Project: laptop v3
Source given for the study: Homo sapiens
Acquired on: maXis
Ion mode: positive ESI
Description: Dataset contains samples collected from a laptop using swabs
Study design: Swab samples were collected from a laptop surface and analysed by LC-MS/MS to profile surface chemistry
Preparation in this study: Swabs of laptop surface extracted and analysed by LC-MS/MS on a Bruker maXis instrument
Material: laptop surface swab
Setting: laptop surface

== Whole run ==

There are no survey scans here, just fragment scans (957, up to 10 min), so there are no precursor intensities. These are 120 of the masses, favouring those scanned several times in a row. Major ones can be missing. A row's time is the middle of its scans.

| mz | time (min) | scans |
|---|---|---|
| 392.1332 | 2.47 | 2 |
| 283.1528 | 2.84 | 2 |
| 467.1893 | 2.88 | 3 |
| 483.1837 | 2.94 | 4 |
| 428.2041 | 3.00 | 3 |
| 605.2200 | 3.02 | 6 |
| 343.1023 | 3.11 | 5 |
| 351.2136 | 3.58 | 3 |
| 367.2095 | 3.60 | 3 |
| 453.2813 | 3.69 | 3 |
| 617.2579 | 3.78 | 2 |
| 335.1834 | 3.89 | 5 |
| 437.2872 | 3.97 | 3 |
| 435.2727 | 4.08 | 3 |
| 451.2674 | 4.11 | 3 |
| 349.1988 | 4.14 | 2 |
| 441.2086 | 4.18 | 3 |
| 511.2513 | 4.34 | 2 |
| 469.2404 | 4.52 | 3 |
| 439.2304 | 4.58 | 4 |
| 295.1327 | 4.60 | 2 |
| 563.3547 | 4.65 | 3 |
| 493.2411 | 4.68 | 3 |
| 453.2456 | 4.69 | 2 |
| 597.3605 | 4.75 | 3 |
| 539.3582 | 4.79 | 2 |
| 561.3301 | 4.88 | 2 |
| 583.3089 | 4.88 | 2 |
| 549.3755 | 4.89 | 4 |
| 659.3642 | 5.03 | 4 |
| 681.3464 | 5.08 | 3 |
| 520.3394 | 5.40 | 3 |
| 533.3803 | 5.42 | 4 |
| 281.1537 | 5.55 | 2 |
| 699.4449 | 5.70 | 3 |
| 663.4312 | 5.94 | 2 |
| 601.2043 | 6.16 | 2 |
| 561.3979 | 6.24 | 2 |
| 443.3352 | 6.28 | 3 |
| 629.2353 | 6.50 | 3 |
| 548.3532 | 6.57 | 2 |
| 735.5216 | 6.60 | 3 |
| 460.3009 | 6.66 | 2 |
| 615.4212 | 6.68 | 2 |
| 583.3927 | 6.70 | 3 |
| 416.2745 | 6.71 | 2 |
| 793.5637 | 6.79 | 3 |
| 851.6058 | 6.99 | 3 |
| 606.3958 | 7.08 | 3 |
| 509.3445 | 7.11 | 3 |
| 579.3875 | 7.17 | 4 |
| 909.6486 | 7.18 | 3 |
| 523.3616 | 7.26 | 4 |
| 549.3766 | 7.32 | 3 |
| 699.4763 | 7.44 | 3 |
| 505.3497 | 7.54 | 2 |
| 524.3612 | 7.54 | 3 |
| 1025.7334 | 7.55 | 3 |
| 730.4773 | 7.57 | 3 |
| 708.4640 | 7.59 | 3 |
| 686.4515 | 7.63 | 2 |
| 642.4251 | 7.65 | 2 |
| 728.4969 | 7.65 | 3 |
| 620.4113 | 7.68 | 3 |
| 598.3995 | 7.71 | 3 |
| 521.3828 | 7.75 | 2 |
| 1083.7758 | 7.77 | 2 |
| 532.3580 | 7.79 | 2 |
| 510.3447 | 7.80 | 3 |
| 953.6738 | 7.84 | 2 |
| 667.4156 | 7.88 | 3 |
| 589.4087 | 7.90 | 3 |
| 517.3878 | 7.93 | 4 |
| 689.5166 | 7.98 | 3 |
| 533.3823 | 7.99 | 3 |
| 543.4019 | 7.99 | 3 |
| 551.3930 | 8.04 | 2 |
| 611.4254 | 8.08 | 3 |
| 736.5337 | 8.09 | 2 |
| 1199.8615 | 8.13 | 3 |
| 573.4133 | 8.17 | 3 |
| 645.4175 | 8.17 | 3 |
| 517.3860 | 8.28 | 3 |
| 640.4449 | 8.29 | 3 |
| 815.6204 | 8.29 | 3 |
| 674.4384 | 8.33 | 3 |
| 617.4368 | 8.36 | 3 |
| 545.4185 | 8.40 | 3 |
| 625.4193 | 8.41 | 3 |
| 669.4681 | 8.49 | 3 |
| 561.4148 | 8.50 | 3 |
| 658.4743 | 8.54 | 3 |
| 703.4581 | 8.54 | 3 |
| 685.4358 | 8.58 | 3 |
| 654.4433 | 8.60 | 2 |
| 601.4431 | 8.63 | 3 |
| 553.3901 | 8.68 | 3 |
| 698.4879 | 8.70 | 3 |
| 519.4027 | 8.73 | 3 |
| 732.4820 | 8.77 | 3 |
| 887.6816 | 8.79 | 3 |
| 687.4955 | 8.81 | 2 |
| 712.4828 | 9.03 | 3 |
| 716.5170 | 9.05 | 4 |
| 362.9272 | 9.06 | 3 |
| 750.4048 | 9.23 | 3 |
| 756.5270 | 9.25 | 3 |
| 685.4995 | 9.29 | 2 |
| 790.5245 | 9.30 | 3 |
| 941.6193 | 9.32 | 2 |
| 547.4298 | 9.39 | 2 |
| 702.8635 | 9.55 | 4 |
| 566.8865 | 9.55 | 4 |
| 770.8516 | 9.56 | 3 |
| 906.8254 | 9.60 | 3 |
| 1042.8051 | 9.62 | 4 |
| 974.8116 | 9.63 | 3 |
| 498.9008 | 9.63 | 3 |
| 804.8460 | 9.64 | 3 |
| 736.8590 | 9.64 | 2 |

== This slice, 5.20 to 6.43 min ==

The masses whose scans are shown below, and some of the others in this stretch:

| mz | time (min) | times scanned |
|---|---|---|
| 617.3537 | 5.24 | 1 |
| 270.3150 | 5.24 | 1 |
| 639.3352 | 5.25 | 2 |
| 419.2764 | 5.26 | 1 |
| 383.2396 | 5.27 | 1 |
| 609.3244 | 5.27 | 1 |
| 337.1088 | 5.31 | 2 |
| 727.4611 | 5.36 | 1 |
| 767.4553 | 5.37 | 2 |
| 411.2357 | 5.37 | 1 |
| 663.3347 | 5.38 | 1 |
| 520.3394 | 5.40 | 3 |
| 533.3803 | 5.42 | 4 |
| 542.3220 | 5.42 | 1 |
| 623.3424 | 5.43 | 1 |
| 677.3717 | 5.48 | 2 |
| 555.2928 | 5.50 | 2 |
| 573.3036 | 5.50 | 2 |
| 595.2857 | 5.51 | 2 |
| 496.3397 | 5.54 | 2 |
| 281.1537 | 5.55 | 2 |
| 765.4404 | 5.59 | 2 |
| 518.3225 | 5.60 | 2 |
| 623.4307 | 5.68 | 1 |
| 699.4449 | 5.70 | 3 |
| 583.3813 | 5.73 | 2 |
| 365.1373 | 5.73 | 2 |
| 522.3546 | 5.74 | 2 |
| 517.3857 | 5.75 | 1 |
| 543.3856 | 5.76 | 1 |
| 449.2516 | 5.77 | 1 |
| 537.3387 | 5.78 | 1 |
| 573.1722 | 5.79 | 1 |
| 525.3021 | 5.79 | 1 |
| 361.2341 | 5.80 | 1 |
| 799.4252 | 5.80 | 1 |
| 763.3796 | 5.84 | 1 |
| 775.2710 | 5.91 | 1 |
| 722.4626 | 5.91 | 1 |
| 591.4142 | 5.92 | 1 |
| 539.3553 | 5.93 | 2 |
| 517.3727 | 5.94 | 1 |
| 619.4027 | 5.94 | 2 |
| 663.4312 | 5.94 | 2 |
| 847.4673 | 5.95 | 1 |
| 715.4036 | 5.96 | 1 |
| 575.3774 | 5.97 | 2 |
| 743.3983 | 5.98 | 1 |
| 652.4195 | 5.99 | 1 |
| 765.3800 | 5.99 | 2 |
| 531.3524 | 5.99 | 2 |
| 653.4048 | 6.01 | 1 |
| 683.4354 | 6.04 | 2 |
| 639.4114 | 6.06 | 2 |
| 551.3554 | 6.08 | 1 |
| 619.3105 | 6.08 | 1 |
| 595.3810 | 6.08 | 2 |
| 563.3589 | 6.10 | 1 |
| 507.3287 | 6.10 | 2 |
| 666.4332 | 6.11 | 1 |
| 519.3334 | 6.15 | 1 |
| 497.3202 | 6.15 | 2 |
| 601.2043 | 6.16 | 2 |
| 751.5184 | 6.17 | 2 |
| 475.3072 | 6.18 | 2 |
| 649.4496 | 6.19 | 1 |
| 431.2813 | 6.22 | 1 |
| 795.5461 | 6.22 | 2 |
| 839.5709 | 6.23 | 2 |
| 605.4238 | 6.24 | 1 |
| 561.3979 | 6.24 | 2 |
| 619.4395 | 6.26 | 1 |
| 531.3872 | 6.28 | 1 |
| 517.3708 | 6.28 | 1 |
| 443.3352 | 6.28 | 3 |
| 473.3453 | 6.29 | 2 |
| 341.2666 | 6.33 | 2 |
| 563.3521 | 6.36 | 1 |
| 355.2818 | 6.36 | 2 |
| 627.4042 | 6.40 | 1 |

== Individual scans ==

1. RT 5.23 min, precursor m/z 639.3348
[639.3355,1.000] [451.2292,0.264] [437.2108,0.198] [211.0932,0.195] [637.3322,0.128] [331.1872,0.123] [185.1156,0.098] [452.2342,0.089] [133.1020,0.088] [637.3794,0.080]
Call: Tentative composition C31H52NaO12+. Another ion of the same compound would help confirm this.

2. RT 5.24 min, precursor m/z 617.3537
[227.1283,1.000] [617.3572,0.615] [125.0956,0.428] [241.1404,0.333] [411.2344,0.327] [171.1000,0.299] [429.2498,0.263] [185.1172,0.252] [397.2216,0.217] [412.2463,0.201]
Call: Tentative composition C31H53O12+.

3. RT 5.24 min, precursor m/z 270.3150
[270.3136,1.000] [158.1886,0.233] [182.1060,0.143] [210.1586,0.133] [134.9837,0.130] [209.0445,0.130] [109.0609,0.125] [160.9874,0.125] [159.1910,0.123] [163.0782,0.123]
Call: Tentative composition C18H40N+. Some main peaks are unassigned, so the spectrum may be mixed.

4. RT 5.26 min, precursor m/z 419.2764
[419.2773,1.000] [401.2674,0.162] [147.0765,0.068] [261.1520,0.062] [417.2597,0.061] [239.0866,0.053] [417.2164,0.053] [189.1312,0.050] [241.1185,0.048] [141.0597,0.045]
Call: Tentative composition C25H39O5+. This scan alone may not settle the call.

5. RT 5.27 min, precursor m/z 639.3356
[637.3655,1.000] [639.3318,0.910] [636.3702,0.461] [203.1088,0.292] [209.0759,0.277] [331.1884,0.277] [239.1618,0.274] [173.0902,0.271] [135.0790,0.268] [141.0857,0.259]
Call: Tentative composition C31H52NaO12+. Another ion of the same compound would help confirm this.

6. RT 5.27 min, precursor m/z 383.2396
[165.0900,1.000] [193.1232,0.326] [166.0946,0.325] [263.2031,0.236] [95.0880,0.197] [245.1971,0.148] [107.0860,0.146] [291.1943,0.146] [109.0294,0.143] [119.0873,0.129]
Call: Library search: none. No confident formula. Fragments with one fitting formula: 107.0860 C8H11+.

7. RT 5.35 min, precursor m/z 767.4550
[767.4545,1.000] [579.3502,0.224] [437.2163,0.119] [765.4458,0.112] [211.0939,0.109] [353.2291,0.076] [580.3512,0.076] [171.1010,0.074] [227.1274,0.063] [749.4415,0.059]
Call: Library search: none. No confident formula. Losses from the precursor: H2O to 749.4415.

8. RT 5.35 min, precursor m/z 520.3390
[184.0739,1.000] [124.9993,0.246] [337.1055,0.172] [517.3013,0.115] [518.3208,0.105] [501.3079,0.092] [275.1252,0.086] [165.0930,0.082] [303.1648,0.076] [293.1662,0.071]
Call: Tentatively the lipid LPC 18:2 (C26H50NO7P, [M+H]+).
Peak formulas, by exact mass:
- 275.1252 = C9H24O7P+
- 184.0739 = C5H15NO4P+
- 124.9993 = C2H6O4P+

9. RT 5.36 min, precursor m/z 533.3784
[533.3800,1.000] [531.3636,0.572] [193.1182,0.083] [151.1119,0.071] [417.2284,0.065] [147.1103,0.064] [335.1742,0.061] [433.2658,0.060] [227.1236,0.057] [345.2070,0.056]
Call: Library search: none. No confident formula. Fragments with one fitting formula: 151.1119 C10H15O+.

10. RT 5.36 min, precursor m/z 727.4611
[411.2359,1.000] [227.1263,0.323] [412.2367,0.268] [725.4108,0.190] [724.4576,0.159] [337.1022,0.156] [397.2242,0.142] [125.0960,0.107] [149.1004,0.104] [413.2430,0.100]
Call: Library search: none. No confident formula.

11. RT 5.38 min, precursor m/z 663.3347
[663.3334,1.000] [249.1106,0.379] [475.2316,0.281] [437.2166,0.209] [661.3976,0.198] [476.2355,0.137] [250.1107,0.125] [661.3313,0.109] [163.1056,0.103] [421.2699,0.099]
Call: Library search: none. No confident formula.

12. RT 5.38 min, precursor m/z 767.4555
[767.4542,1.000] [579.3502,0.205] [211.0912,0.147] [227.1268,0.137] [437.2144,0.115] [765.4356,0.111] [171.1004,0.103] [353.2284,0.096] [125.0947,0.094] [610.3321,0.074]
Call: Tentatively Astragaloside IV, CC(C)(O)C1CCC(C)(C2C(O)CC3(C)C4CC(OC5OC(CO)C(O)C(O)C5O)C5C(C)(C)C(OC6OCC(O)C(O)C6O)CCC56CC46CCC23C)O1 or a related isomer (C41H68O14, [M+H-H2O]+).

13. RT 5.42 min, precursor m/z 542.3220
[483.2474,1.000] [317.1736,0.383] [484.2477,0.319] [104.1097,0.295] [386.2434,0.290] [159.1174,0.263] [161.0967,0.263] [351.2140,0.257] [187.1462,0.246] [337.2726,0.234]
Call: Comes out with scan 8, and together they fit one molecule, C26H50NO7P, as [M+H]+ there and [M+Na]+ here. Tentatively the lipid LPC 18:2 (C26H50NO7P, [M+Na]+). This scan alone may not settle the call.
Peak formulas, by exact mass:
- 483.2474 = C23H41NaO7P+
- 161.0967 = C11H13O+
- 159.1174 = C12H15+

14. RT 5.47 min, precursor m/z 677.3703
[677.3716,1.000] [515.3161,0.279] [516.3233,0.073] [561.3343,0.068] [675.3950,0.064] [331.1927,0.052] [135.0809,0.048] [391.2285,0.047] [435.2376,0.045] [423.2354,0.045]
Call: Tentative composition C31H58NaO14+. This scan alone may not settle the call.
Peak formulas, by exact mass:
- 677.3716 = C31H58NaO14+ precursor
- 515.3161 = C25H48NaO9+
- 423.2354 = C21H36NaO7+
- 391.2285 = C17H36NaO8+
- 135.0809 = C9H11O+

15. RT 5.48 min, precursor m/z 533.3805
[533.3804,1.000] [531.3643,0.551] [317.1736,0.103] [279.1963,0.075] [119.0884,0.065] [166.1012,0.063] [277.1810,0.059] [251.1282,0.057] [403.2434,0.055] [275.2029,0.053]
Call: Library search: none. No confident formula.

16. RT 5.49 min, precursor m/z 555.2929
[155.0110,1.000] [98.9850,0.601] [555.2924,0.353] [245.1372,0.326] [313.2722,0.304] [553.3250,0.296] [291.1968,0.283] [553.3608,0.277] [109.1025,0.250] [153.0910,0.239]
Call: Tentative composition C25H48O11P+. Another ion of the same compound would help confirm this.

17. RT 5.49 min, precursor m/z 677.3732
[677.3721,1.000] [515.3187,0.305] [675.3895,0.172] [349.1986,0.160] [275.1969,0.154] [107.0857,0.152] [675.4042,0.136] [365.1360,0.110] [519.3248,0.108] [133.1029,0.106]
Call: Tentative composition C31H58NaO14+. This scan alone may not settle the call.
Peak formulas, by exact mass:
- 677.3721 = C31H58NaO14+ precursor
- 515.3187 = C25H48NaO9+
- 275.1969 = C16H28NaO2+
- 107.0857 = C8H11+

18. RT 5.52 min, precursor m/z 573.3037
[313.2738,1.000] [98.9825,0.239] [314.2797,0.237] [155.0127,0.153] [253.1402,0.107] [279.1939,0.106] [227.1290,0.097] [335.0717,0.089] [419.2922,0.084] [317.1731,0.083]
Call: Probably LPI 16:0, C25H49O12P, as [M+H]+.
Peak formulas, by exact mass:
- 419.2922 = C22H44O5P+
- 335.0717 = C9H20O11P+
- 317.1731 = C12H30O7P+
- 313.2738 = C19H37O3+
- 279.1939 = C17H27O3+
- 227.1290 = C12H19O4+

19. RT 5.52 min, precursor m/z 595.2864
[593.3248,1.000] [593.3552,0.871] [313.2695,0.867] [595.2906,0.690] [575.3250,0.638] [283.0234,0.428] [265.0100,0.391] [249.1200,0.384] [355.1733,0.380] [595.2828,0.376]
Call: Elutes with scan 18, and the two masses fit one molecule, C25H49O12P, as [M+H]+ there and [M+Na]+ here. So this ion is probably C25H49NaO12P+.

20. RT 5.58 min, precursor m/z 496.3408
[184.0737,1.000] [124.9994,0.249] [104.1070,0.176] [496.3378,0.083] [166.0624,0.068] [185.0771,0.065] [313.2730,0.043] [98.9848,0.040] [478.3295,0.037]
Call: [M+H]+ of LPC 16:0, C24H50NO7P (rule-based lipid annotation).
Peak formulas, by exact mass:
- 496.3378 = C24H51NO7P+ precursor
- 313.2730 = C19H37O3+
- 184.0737 = C5H15NO4P+
- 166.0624 = C5H13NO3P+
- 124.9994 = C2H6O4P+
- 104.1070 = C5H14NO+

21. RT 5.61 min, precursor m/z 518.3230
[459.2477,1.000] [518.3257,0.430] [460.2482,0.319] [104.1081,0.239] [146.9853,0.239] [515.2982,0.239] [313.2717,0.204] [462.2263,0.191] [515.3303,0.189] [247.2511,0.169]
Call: Appears at about the same time as scan 20, and the two masses fit one molecule, C24H50NO7P, as [M+H]+ there and [M+Na]+ here. So this ion is probably C24H50NNaO7P+.

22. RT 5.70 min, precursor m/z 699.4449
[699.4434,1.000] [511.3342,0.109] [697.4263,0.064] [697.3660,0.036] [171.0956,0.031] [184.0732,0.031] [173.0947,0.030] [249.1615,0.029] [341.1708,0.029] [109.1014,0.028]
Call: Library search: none. No confident formula. Fragments with one fitting formula: 109.1014 C8H13+.

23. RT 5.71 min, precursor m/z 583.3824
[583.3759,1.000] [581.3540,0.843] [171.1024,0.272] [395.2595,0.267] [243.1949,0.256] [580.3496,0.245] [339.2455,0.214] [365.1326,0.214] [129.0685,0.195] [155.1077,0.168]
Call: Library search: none. No confident formula. Fragments with one fitting formula: 171.1024 C9H15O3+.

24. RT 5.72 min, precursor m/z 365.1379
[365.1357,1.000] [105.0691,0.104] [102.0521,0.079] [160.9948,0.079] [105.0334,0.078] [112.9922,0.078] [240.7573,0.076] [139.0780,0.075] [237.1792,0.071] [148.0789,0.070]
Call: Tentative composition C20H22NaO5+. Another ion of the same compound would help confirm this.

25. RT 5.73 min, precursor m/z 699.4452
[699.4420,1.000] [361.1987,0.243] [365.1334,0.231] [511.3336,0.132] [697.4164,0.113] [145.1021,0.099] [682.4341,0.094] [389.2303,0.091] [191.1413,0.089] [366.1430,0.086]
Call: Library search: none. Tentative formulas, best first: C43H57F2N4O2+, score 0.15. Fragments with one fitting formula: 145.1021 C11H13+.

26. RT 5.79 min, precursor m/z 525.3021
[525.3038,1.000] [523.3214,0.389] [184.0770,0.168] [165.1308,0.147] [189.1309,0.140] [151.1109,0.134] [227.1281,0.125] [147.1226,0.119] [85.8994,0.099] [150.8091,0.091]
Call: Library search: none. No confident formula.

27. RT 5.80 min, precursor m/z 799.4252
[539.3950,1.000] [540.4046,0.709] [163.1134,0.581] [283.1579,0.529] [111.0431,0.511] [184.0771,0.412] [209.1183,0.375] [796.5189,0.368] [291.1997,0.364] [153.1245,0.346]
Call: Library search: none. No confident formula.

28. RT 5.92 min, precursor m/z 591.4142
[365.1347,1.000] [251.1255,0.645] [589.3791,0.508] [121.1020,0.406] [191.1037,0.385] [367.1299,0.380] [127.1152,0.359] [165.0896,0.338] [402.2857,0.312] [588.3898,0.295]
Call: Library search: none. No confident formula. Fragments with one fitting formula: 121.1020 C9H13+.

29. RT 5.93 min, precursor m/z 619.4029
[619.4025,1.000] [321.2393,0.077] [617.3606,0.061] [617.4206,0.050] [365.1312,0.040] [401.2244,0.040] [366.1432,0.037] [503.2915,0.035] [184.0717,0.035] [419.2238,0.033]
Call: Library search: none. No confident formula.

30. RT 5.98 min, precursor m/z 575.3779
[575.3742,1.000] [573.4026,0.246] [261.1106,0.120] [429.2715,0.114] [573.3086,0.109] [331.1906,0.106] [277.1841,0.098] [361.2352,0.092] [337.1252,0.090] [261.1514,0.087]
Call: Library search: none. No confident formula.

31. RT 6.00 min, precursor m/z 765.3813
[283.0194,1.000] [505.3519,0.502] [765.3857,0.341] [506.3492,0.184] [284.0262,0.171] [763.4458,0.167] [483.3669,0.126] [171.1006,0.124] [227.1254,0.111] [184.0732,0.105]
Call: Probably PI 25:1;O2, C34H63O15P, as [M+Na]+.
Peak formulas, by exact mass:
- 765.3857 = C34H63NaO15P+ precursor
- 227.1254 = C10H20NaO4+
- 171.1006 = C9H15O3+

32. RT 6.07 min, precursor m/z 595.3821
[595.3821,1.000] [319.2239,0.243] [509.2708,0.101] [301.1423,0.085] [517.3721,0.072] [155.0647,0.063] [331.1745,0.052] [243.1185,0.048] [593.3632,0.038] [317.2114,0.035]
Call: Likely formula C31H56O9 ([M+Na]+, ion C31H56NaO9+). This scan alone may not settle the call.
Structure candidates for C31H56O9 [M+Na]+, most likely first:
- CCCCCCC(C)(C)c1ccc(OCCOCCOCCOCCOCCOCCOCCOCCO)cc1, p=0.10
- not listed, p=0.90
Peak formulas, by exact mass:
- 595.3821 = C31H56NaO9+ precursor
- 509.2708 = C25H42NaO9+
- 319.2239 = C18H32NaO3+
- 317.2114 = C20H29O3+

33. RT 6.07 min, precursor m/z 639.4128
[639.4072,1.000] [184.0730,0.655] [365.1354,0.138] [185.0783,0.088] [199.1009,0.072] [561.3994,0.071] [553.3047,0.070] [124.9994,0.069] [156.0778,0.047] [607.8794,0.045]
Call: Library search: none. No confident formula.

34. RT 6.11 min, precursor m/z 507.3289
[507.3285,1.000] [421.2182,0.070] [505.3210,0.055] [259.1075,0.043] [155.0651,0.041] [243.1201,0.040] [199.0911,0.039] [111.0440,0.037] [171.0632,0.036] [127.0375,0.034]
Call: Ion formula C29H47O7+; adduct and structure open. This scan alone may not settle the call.

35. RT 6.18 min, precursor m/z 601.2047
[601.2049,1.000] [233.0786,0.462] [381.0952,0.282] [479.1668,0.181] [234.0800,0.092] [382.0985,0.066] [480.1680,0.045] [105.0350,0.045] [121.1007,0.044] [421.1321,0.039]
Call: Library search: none. No confident formula. Fragments with one fitting formula: 121.1007 C9H13+.

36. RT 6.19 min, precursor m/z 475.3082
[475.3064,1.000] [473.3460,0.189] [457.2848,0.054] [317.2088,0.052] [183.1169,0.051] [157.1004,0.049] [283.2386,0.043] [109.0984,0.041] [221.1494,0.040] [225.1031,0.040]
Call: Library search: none. No confident formula. Fragments with one fitting formula: 157.1004 C12H13+.

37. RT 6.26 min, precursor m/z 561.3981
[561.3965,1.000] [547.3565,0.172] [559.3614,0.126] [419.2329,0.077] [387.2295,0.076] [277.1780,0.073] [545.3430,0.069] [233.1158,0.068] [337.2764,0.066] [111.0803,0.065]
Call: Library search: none. No confident formula.

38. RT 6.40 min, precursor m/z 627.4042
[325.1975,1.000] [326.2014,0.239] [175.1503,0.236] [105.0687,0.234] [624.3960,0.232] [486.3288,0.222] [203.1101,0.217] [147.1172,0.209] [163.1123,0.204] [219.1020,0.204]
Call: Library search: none. No confident formula. Fragments with one fitting formula: 163.1123 C11H15O+, 147.1172 C11H15+.

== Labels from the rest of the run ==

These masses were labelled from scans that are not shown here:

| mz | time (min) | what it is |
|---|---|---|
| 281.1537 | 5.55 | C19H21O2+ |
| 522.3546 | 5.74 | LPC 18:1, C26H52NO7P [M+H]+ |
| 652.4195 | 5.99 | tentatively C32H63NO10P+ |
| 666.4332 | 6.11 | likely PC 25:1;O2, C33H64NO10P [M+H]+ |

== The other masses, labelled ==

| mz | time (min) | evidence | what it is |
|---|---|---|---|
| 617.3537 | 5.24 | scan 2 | tentatively C31H53O12+ |
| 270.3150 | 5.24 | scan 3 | tentatively C18H40N+ (the spectrum may be mixed) |
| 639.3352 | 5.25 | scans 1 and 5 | tentatively C31H52NaO12+ |
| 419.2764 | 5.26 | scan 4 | tentatively C25H39O5+ |
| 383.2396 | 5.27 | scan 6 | unassigned |
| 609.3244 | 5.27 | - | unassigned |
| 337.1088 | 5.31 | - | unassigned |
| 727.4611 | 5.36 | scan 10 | unassigned |
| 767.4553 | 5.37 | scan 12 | tentatively Astragaloside IV or an isomer, C41H68O14 [M+H-H2O]+ |
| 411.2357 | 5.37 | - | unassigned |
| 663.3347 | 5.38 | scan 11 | unassigned |
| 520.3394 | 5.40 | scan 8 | tentatively LPC 18:2, C26H50NO7P [M+H]+ |
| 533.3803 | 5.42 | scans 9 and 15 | unassigned |
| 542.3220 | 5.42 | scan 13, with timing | probably [M+Na]+ of the molecule that gives 520.3394 (tentatively LPC 18:2) |
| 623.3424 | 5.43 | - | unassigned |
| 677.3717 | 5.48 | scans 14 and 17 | tentatively C31H58NaO14+ |
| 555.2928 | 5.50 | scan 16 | tentatively C25H48O11P+ |
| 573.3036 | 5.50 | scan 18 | likely LPI 16:0, C25H49O12P [M+H]+ |
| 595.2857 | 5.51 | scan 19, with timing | probably [M+Na]+ of the molecule that gives 573.3036 (likely LPI 16:0) |
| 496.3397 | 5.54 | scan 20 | LPC 16:0, C24H50NO7P [M+H]+ |
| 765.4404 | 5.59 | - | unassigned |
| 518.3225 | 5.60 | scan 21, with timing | probably [M+Na]+ of the molecule that gives 496.3397 (LPC 16:0) |
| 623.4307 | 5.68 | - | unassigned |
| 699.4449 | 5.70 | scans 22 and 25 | unassigned |
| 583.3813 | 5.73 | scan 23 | unassigned |
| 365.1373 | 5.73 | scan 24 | tentatively C20H22NaO5+ |
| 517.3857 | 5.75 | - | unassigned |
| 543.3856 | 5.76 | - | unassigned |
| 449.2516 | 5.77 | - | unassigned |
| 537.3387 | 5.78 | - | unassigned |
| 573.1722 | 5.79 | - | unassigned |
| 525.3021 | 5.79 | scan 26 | unassigned |
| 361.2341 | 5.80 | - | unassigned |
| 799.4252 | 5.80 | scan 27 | unassigned |
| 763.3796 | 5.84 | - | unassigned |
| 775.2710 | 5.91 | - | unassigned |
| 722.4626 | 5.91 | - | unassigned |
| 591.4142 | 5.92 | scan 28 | unassigned |
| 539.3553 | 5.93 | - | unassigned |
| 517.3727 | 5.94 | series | likely a PEG-type polymer or detergent, in a series with steps of C2H4O |
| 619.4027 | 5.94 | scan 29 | unassigned |
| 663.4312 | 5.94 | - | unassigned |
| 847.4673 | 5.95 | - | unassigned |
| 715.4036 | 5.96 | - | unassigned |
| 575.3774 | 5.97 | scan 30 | unassigned |
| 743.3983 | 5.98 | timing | probably [M+H]+ of the molecule that gives 765.3800 (likely PI 25:1;O2) |
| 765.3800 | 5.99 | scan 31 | likely PI 25:1;O2, C34H63O15P [M+Na]+ |
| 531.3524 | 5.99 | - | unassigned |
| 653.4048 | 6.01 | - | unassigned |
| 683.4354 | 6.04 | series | likely a PEG-type polymer or detergent, in a series with steps of C2H4O |
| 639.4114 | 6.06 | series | likely a PEG-type polymer or detergent, in a series with steps of C2H4O |
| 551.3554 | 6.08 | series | likely a PEG-type polymer or detergent, in a series with steps of C2H4O |
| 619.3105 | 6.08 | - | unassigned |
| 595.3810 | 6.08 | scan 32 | probably C31H56O9 [M+Na]+, in a PEG-type series, so probably a contaminant |
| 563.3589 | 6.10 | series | likely a PEG-type polymer or detergent, in a series with steps of C2H4O |
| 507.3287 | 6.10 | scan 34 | probably C29H47O7+, in a PEG-type series, so probably a contaminant |
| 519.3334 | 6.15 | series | likely a PEG-type polymer or detergent, in a series with steps of C2H4O |
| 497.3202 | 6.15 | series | likely a PEG-type polymer or detergent, in a series with steps of C2H4O |
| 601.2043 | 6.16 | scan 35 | unassigned |
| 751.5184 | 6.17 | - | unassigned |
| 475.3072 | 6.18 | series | likely a PEG-type polymer or detergent, in a series with steps of C2H4O |
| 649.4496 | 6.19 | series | likely a PEG-type polymer or detergent, in a series with steps of C2H4O |
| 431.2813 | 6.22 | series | likely a PEG-type polymer or detergent, in a series with steps of C2H4O |
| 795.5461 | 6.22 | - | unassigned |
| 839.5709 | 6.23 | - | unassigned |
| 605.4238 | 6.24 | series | likely a PEG-type polymer or detergent, in a series with steps of C2H4O |
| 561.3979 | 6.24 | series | likely a PEG-type polymer or detergent, in a series with steps of C2H4O |
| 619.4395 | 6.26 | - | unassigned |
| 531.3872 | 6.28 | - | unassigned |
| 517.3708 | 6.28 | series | likely a PEG-type polymer or detergent, in a series with steps of C2H4O |
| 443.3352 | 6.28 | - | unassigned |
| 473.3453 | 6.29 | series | likely a PEG-type polymer or detergent, in a series with steps of C2H4O |
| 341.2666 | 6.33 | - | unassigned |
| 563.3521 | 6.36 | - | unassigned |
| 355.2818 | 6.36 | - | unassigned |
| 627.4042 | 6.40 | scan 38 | unassigned |

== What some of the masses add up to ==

- At 5.40 min, 2 masses probably come from one molecule, tentatively LPC 18:2 (C26H50NO7P): 520.3394 [M+H]+ and 542.3220 [M+Na]+.
- At 5.50 min, 2 masses probably come from one molecule, likely LPI 16:0 (C25H49O12P): 573.3036 [M+H]+ and 595.2857 [M+Na]+.
- At 5.54 min, 2 masses probably come from one molecule, LPC 16:0 (C24H50NO7P): 496.3397 [M+H]+ and 518.3225 [M+Na]+.
- At 5.99 min, 2 masses probably come from one molecule, likely PI 25:1;O2 (C34H63O15P): 765.3800 [M+Na]+ and 743.3983 [M+H]+.